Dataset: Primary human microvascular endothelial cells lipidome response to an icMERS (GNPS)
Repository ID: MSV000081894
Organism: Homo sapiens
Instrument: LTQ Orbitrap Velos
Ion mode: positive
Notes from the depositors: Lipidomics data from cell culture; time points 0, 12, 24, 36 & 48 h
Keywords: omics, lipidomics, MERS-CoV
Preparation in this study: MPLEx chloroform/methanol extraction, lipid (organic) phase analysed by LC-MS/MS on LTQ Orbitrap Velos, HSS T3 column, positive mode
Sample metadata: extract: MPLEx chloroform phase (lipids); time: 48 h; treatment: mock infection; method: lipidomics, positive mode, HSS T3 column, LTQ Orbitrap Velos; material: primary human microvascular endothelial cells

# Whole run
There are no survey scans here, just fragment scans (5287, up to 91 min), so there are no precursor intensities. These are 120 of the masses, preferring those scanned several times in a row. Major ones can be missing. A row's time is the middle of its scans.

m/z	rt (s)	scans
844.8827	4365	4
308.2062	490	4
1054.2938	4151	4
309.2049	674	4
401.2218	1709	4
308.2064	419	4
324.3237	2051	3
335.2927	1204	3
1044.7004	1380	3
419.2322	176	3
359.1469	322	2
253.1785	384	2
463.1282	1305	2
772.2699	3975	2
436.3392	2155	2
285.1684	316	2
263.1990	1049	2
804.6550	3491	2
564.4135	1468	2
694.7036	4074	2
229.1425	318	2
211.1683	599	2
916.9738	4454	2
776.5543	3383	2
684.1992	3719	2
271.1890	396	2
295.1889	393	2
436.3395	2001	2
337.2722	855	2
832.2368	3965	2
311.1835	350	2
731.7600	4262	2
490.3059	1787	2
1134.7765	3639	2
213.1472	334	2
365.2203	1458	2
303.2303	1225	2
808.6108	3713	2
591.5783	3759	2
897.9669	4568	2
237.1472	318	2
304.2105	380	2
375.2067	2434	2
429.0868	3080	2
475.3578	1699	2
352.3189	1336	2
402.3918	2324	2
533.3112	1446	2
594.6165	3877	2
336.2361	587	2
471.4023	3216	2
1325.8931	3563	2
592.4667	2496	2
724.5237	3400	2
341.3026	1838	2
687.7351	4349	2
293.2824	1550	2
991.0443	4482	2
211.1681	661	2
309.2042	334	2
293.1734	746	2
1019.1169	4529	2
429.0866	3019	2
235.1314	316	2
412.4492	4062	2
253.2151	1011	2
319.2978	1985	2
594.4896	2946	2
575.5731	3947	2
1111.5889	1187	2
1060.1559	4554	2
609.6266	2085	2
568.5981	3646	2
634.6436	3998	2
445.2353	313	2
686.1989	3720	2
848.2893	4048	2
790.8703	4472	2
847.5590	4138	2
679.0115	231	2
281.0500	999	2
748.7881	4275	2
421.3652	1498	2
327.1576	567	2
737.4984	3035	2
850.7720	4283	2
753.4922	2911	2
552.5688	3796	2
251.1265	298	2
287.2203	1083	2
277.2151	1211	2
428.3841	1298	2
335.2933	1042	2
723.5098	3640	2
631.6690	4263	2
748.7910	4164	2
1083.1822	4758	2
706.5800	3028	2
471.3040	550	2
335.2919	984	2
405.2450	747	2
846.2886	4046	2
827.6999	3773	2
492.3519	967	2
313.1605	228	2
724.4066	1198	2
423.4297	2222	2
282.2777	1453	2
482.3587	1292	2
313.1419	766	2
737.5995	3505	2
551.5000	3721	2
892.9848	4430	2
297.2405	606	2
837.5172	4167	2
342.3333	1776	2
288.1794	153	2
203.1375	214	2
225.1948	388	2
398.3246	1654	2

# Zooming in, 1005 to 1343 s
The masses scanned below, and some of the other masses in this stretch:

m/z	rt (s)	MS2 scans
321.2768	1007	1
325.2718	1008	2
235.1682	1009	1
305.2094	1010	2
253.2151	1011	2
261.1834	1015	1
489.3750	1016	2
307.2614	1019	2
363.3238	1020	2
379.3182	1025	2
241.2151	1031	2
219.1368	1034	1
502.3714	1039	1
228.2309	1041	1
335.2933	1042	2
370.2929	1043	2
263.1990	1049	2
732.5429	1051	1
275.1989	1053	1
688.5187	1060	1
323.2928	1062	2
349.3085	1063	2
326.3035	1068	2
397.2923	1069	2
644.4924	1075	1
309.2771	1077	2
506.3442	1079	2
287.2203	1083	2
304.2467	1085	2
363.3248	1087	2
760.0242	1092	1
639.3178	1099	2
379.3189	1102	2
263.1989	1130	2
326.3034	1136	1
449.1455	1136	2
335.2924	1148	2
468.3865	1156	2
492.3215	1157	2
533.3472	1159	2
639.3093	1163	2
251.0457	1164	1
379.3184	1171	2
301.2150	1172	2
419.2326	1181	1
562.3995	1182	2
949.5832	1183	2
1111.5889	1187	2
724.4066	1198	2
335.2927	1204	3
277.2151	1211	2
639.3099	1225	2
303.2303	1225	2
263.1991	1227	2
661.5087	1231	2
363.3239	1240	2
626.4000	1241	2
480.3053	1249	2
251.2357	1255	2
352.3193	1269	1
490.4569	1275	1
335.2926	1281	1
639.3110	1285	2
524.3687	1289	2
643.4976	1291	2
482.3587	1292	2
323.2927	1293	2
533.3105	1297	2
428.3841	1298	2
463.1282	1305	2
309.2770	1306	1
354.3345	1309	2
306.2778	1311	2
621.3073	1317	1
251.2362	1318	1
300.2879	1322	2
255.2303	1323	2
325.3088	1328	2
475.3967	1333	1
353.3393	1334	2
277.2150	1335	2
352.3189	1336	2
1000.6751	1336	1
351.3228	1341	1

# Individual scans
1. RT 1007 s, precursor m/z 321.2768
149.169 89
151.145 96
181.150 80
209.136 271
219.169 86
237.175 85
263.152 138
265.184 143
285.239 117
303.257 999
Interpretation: Best ion formula, uncertain: C21H37O2+. This scan alone may not settle the call. Much of the strong signal is not assigned to this ion.

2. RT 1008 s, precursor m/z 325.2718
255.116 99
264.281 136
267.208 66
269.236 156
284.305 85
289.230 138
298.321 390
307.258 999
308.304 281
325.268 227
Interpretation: Best ion formula, uncertain: C20H37O3+. This ion alone may not settle the call.

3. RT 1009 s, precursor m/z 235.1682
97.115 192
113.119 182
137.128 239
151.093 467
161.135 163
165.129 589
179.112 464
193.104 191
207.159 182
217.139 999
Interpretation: Composition C15H23O2+; not identified further. This scan alone may not settle the call. Much of the strong signal is not assigned to this ion.

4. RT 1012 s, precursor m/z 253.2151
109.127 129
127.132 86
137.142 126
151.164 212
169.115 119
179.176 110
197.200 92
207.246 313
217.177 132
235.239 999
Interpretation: Composition C16H29O2+; not identified further. This scan alone may not settle the call. Much of the strong signal is not assigned to this ion.

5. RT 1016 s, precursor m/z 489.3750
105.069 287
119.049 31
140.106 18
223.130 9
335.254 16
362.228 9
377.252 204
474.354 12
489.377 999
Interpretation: Small ions: 140.106 C8H14NO+, 105.069 C8H9+.

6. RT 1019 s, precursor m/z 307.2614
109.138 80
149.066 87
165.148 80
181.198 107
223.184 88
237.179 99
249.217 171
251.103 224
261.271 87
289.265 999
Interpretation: Composition C20H35O2+; not identified further. This scan alone may not settle the call. Much of the strong signal is not assigned to this ion.

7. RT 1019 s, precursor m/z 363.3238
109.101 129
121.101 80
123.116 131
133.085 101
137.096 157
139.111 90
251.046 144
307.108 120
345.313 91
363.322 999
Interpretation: Precursor loses H2O to 345.313. Small ions: 139.111 C9H15O+, 137.096 C9H13O+, 133.085 C6H13O3+, 123.116 C9H15+, 121.101 C9H13+, 109.101 C8H13+. Possible markers: 133.085 (polyethylene glycol unit).

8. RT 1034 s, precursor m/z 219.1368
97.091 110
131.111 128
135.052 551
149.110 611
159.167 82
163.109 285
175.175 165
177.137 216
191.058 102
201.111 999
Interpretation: Composition C14H19O2+; not identified further. This scan alone may not settle the call. Much of the strong signal is not assigned to this ion.

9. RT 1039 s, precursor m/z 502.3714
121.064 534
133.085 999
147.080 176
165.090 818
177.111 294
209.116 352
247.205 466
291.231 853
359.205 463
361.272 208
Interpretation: Tentatively CCCCCCCCCc1ccc(OCCOCCOCCOCCOCCOCCO)cc1 or a related isomer (C27H48O7, [M+NH4]+). Likely class: Benzene and substituted derivatives.
Ranked candidates for C27H48O7 [M+NH4]+:
- CCCCCCCCCc1ccc(OCCOCCOCCOCCOCCOCCO)cc1, p=37%
- CCCCCCC(C)(C)c1ccc(OCCOCCOCCOCCOCCOCCO)cc1, p=29%
- CCC(C)CCC(CC)c1ccc(OCCOCCOCCOCCOCCOCCO)cc1, p=4%
- not listed, p=30%
Peak assignments:
- 121.064 C8H9O+
- 147.080 C10H11O+
- 165.090 C10H13O2+
- 209.116 C12H17O3+
- 247.205 C17H27O+
- 359.205 C18H31O7+

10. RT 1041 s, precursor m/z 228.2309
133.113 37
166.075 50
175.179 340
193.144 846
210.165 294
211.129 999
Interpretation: Composition C14H30NO+; not identified further. This scan alone may not settle the call. Much of the strong signal is not assigned to this ion.

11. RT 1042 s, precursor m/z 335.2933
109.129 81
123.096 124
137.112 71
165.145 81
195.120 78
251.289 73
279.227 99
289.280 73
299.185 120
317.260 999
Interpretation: Composition C22H39O2+; not identified further. This scan alone may not settle the call. Much of the strong signal is not assigned to this ion.

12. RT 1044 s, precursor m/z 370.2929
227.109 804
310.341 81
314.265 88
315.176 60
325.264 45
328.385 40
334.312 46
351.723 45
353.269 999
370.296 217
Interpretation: Best ion formula, uncertain: C21H40NO4+. This scan alone may not settle the call.
Peak assignments:
- 353.269 C21H37O4+
- 370.296 C21H40NO4+ (precursor)

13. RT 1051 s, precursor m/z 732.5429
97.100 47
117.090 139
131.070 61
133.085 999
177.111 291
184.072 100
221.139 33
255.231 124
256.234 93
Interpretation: Tentatively CCCCCCCCCCCCOCCOCCOCCOCCOCCOCCOCCOCCOCCOCCOCCOCCO or a related isomer (C36H74O13, [M+NH4]+).
Peak assignments:
- 97.100 C7H13+
- 117.090 C6H13O2+
- 131.070 C6H11O3+
- 133.085 C6H13O3+
- 177.111 C8H17O4+
- 255.231 C16H31O2+

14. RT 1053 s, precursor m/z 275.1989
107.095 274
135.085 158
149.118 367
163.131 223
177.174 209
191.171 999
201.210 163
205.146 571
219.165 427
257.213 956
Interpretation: Composition C18H27O2+; not identified further. This scan alone may not settle the call. Much of the strong signal is not assigned to this ion.

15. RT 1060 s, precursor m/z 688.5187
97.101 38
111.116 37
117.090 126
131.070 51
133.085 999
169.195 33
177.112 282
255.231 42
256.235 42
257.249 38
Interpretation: Tentatively CCCCCCCCCCCCOCCOCCOCCOCCOCCOCCOCCOCCOCCOCCOCCO or a related isomer (C34H70O12, [M+NH4]+). Likely class: Organooxygen compounds.
Peak assignments:
- 117.090 C6H13O2+
- 131.070 C6H11O3+
- 133.085 C6H13O3+
- 177.112 C8H17O4+
- 255.231 C16H31O2+

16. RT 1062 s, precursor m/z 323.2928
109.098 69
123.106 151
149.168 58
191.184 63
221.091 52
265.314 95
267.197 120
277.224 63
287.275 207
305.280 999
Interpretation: Best ion formula, uncertain: C21H39O2+.

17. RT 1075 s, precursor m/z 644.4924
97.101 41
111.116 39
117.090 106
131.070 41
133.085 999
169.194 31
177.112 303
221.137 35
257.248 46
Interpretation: Tentatively CCCCCCCCCCCCOCCOCCOCCOCCOCCOCCOCCOCCOCCOCCO or a related isomer (C32H66O11, [M+NH4]+).
Peak assignments:
- 97.101 C7H13+
- 117.090 C6H13O2+
- 131.070 C6H11O3+
- 133.085 C6H13O3+
- 177.112 C8H17O4+

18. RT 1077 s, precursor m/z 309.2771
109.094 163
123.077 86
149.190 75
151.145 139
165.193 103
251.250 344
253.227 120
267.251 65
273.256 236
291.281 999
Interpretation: Best ion formula, uncertain: C20H37O2+. Much of the strong signal is not assigned to this ion.

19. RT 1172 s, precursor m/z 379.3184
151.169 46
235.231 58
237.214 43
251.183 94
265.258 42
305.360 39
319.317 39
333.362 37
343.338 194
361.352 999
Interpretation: Composition C24H43O3+; not identified further. This scan alone may not settle the call. Much of the strong signal is not assigned to this ion.

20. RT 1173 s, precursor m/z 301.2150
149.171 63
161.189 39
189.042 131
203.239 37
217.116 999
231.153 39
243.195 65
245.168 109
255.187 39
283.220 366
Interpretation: Best ion formula, uncertain: C20H29O2+. This scan alone may not settle the call. Much of the strong signal is not assigned to this ion.

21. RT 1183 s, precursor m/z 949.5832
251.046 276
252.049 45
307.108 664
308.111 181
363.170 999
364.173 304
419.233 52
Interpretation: Best ion formula, uncertain: C56H87O8P2+.
Peak assignments:
- 251.046 C12H12O4P+
- 307.108 C16H20O4P+
- 363.170 C20H28O4P+
- 419.233 C24H36O4P+

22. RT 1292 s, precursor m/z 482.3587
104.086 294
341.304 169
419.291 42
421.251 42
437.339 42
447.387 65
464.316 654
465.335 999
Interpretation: Composition C24H53NO6P+; not identified further. This scan alone may not settle the call.

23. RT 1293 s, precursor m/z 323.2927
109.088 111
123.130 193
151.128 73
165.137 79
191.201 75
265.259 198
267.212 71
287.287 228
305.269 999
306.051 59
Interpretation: Best ion formula, uncertain: C21H39O2+. This scan alone may not settle the call. Much of the strong signal is not assigned to this ion.

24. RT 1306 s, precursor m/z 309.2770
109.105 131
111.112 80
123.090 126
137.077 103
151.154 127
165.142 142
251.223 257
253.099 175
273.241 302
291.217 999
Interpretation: Best ion formula, uncertain: C20H37O2+. Much of the strong signal is not assigned to this ion.

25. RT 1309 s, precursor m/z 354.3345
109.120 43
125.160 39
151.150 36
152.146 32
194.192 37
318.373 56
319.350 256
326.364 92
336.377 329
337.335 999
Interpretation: Composition C22H44NO2+; not identified further. This scan alone may not settle the call.

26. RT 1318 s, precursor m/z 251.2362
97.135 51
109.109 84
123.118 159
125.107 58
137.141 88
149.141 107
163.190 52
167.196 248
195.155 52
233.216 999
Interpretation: Best ion formula, uncertain: C17H31O+. This scan alone may not settle the call. Much of the strong signal is not assigned to this ion.

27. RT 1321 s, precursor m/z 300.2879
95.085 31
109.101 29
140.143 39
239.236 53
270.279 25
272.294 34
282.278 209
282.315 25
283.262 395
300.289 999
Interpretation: Tentatively Palmitoylethanolamide, CCCCCCCCCCCCCCCC(=O)NCCO or a related isomer (C18H37NO2, [M+H]+). Likely class: Organonitrogen compounds.
Peak assignments:
- 95.085 C7H11+
- 109.101 C8H13+
- 140.143 C9H18N+
- 239.236 C16H31O+
- 270.279 C17H36NO+
- 272.294 C17H38NO+
- 282.278 C18H36NO+
- 283.262 C18H35O2+
- 300.289 C18H38NO2+ (precursor)

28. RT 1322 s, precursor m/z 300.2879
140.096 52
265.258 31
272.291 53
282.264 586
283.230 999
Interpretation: Composition C18H38NO2+; not identified further. Much of the strong signal is not assigned to this ion.

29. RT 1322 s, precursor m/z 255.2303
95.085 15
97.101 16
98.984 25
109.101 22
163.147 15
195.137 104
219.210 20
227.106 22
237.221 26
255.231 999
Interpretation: Composition C16H31O2+; not identified further.

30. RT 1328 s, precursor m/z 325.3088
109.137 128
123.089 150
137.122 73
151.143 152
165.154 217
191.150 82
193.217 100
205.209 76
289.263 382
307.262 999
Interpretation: Composition C21H41O2+; not identified further. This scan alone may not settle the call. Much of the strong signal is not assigned to this ion.

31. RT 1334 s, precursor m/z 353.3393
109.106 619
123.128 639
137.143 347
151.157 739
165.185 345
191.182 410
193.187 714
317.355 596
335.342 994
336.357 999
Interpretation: Best ion formula, uncertain: C23H45O2+. This scan alone may not settle the call. Much of the strong signal is not assigned to this ion.

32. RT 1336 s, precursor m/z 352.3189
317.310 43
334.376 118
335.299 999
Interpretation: Best ion formula, uncertain: C22H42NO2+. This scan alone may not settle the call. Much of the strong signal is not assigned to this ion.

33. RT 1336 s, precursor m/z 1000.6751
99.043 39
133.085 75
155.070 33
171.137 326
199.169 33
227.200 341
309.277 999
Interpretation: Small ions: 171.137 C10H19O2+, 133.085 C6H13O3+.

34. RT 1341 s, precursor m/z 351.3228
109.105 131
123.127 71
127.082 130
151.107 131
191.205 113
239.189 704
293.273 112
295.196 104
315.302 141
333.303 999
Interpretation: Precursor loses 2 H2O to 315.302. Small ions: 151.107 C5H15N2O3+.

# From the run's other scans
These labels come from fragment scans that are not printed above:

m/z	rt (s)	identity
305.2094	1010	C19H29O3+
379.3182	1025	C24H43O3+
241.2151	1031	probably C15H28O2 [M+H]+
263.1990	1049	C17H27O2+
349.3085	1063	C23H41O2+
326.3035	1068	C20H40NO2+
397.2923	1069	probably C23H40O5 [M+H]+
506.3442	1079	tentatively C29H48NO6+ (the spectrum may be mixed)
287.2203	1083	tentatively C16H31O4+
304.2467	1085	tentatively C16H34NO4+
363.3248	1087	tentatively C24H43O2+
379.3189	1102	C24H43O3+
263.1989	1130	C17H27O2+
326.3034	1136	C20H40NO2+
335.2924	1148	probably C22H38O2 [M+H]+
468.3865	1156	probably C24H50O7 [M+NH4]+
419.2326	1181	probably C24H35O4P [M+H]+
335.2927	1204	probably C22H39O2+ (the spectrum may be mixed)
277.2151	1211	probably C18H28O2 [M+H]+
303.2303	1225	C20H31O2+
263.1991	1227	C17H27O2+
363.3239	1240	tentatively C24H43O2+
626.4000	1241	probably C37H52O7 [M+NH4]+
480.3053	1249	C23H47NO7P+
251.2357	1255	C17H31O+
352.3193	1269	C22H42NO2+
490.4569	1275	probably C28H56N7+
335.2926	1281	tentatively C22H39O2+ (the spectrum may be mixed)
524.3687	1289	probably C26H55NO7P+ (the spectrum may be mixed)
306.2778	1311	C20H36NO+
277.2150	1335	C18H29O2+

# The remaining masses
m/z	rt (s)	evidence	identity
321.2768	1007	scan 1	tentatively C21H37O2+ (the spectrum may be mixed)
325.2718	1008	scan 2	tentatively C20H37O3+
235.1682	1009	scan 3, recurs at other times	probably C15H23O2+ (the spectrum may be mixed) (perhaps background, or a peak's tail)
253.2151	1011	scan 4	probably C16H29O2+ (the spectrum may be mixed)
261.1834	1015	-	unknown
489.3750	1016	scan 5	unknown
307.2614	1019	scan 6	probably C20H35O2+ (the spectrum may be mixed)
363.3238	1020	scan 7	unknown
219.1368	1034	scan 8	probably C14H19O2+ (the spectrum may be mixed)
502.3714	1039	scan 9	tentatively CCCCCCCCCc1ccc(OCCOCCOCCOCCOCCOCCO)cc1 or an isomer, C27H48O7 [M+NH4]+, usually a lab contaminant
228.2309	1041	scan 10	probably C14H30NO+ (the spectrum may be mixed)
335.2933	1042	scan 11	probably C22H39O2+ (the spectrum may be mixed)
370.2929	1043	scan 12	tentatively C21H40NO4+
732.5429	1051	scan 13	tentatively CCCCCCCCCCCCOCCOCCOCCOCCOCCOCCOCCOCCOCCOCCOCCOCCO or an isomer, C36H74O13 [M+NH4]+, usually a lab contaminant
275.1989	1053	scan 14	probably C18H27O2+ (the spectrum may be mixed)
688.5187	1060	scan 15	tentatively CCCCCCCCCCCCOCCOCCOCCOCCOCCOCCOCCOCCOCCOCCOCCO or an isomer, C34H70O12 [M+NH4]+, usually a lab contaminant
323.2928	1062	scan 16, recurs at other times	tentatively C21H39O2+ (perhaps background, or a peak's tail)
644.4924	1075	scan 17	tentatively CCCCCCCCCCCCOCCOCCOCCOCCOCCOCCOCCOCCOCCOCCO or an isomer, C32H66O11 [M+NH4]+, usually a lab contaminant
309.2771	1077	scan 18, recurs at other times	tentatively C20H37O2+ (the spectrum may be mixed) (perhaps background, or a peak's tail)
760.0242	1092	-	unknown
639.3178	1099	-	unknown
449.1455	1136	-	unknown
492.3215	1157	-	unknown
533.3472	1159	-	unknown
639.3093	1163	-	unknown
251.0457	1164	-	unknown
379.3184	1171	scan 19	probably C24H43O3+ (the spectrum may be mixed)
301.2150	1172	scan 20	tentatively C20H29O2+ (the spectrum may be mixed)
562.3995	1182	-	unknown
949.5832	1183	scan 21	tentatively C56H87O8P2+
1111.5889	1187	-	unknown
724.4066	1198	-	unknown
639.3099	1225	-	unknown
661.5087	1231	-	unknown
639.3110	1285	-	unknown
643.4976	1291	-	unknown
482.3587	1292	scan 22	probably C24H53NO6P+
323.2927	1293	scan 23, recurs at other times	tentatively C21H39O2+ (the spectrum may be mixed) (perhaps background, or a peak's tail)
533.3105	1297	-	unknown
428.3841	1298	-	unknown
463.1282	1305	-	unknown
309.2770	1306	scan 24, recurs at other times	tentatively C20H37O2+ (the spectrum may be mixed) (perhaps background, or a peak's tail)
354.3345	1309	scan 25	probably C22H44NO2+
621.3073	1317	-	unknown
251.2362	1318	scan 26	tentatively C17H31O+ (the spectrum may be mixed)
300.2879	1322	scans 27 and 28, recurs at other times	tentatively Palmitoylethanolamide or an isomer, C18H37NO2 [M+H]+ (perhaps background, or a peak's tail)
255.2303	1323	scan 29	probably C16H31O2+
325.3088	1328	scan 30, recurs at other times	probably C21H41O2+ (the spectrum may be mixed) (perhaps background, or a peak's tail)
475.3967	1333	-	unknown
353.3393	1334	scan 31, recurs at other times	tentatively C23H45O2+ (the spectrum may be mixed) (perhaps background, or a peak's tail)
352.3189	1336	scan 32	tentatively C22H42NO2+ (the spectrum may be mixed)
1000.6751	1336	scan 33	unknown
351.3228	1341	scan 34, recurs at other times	unknown (perhaps background, or a peak's tail)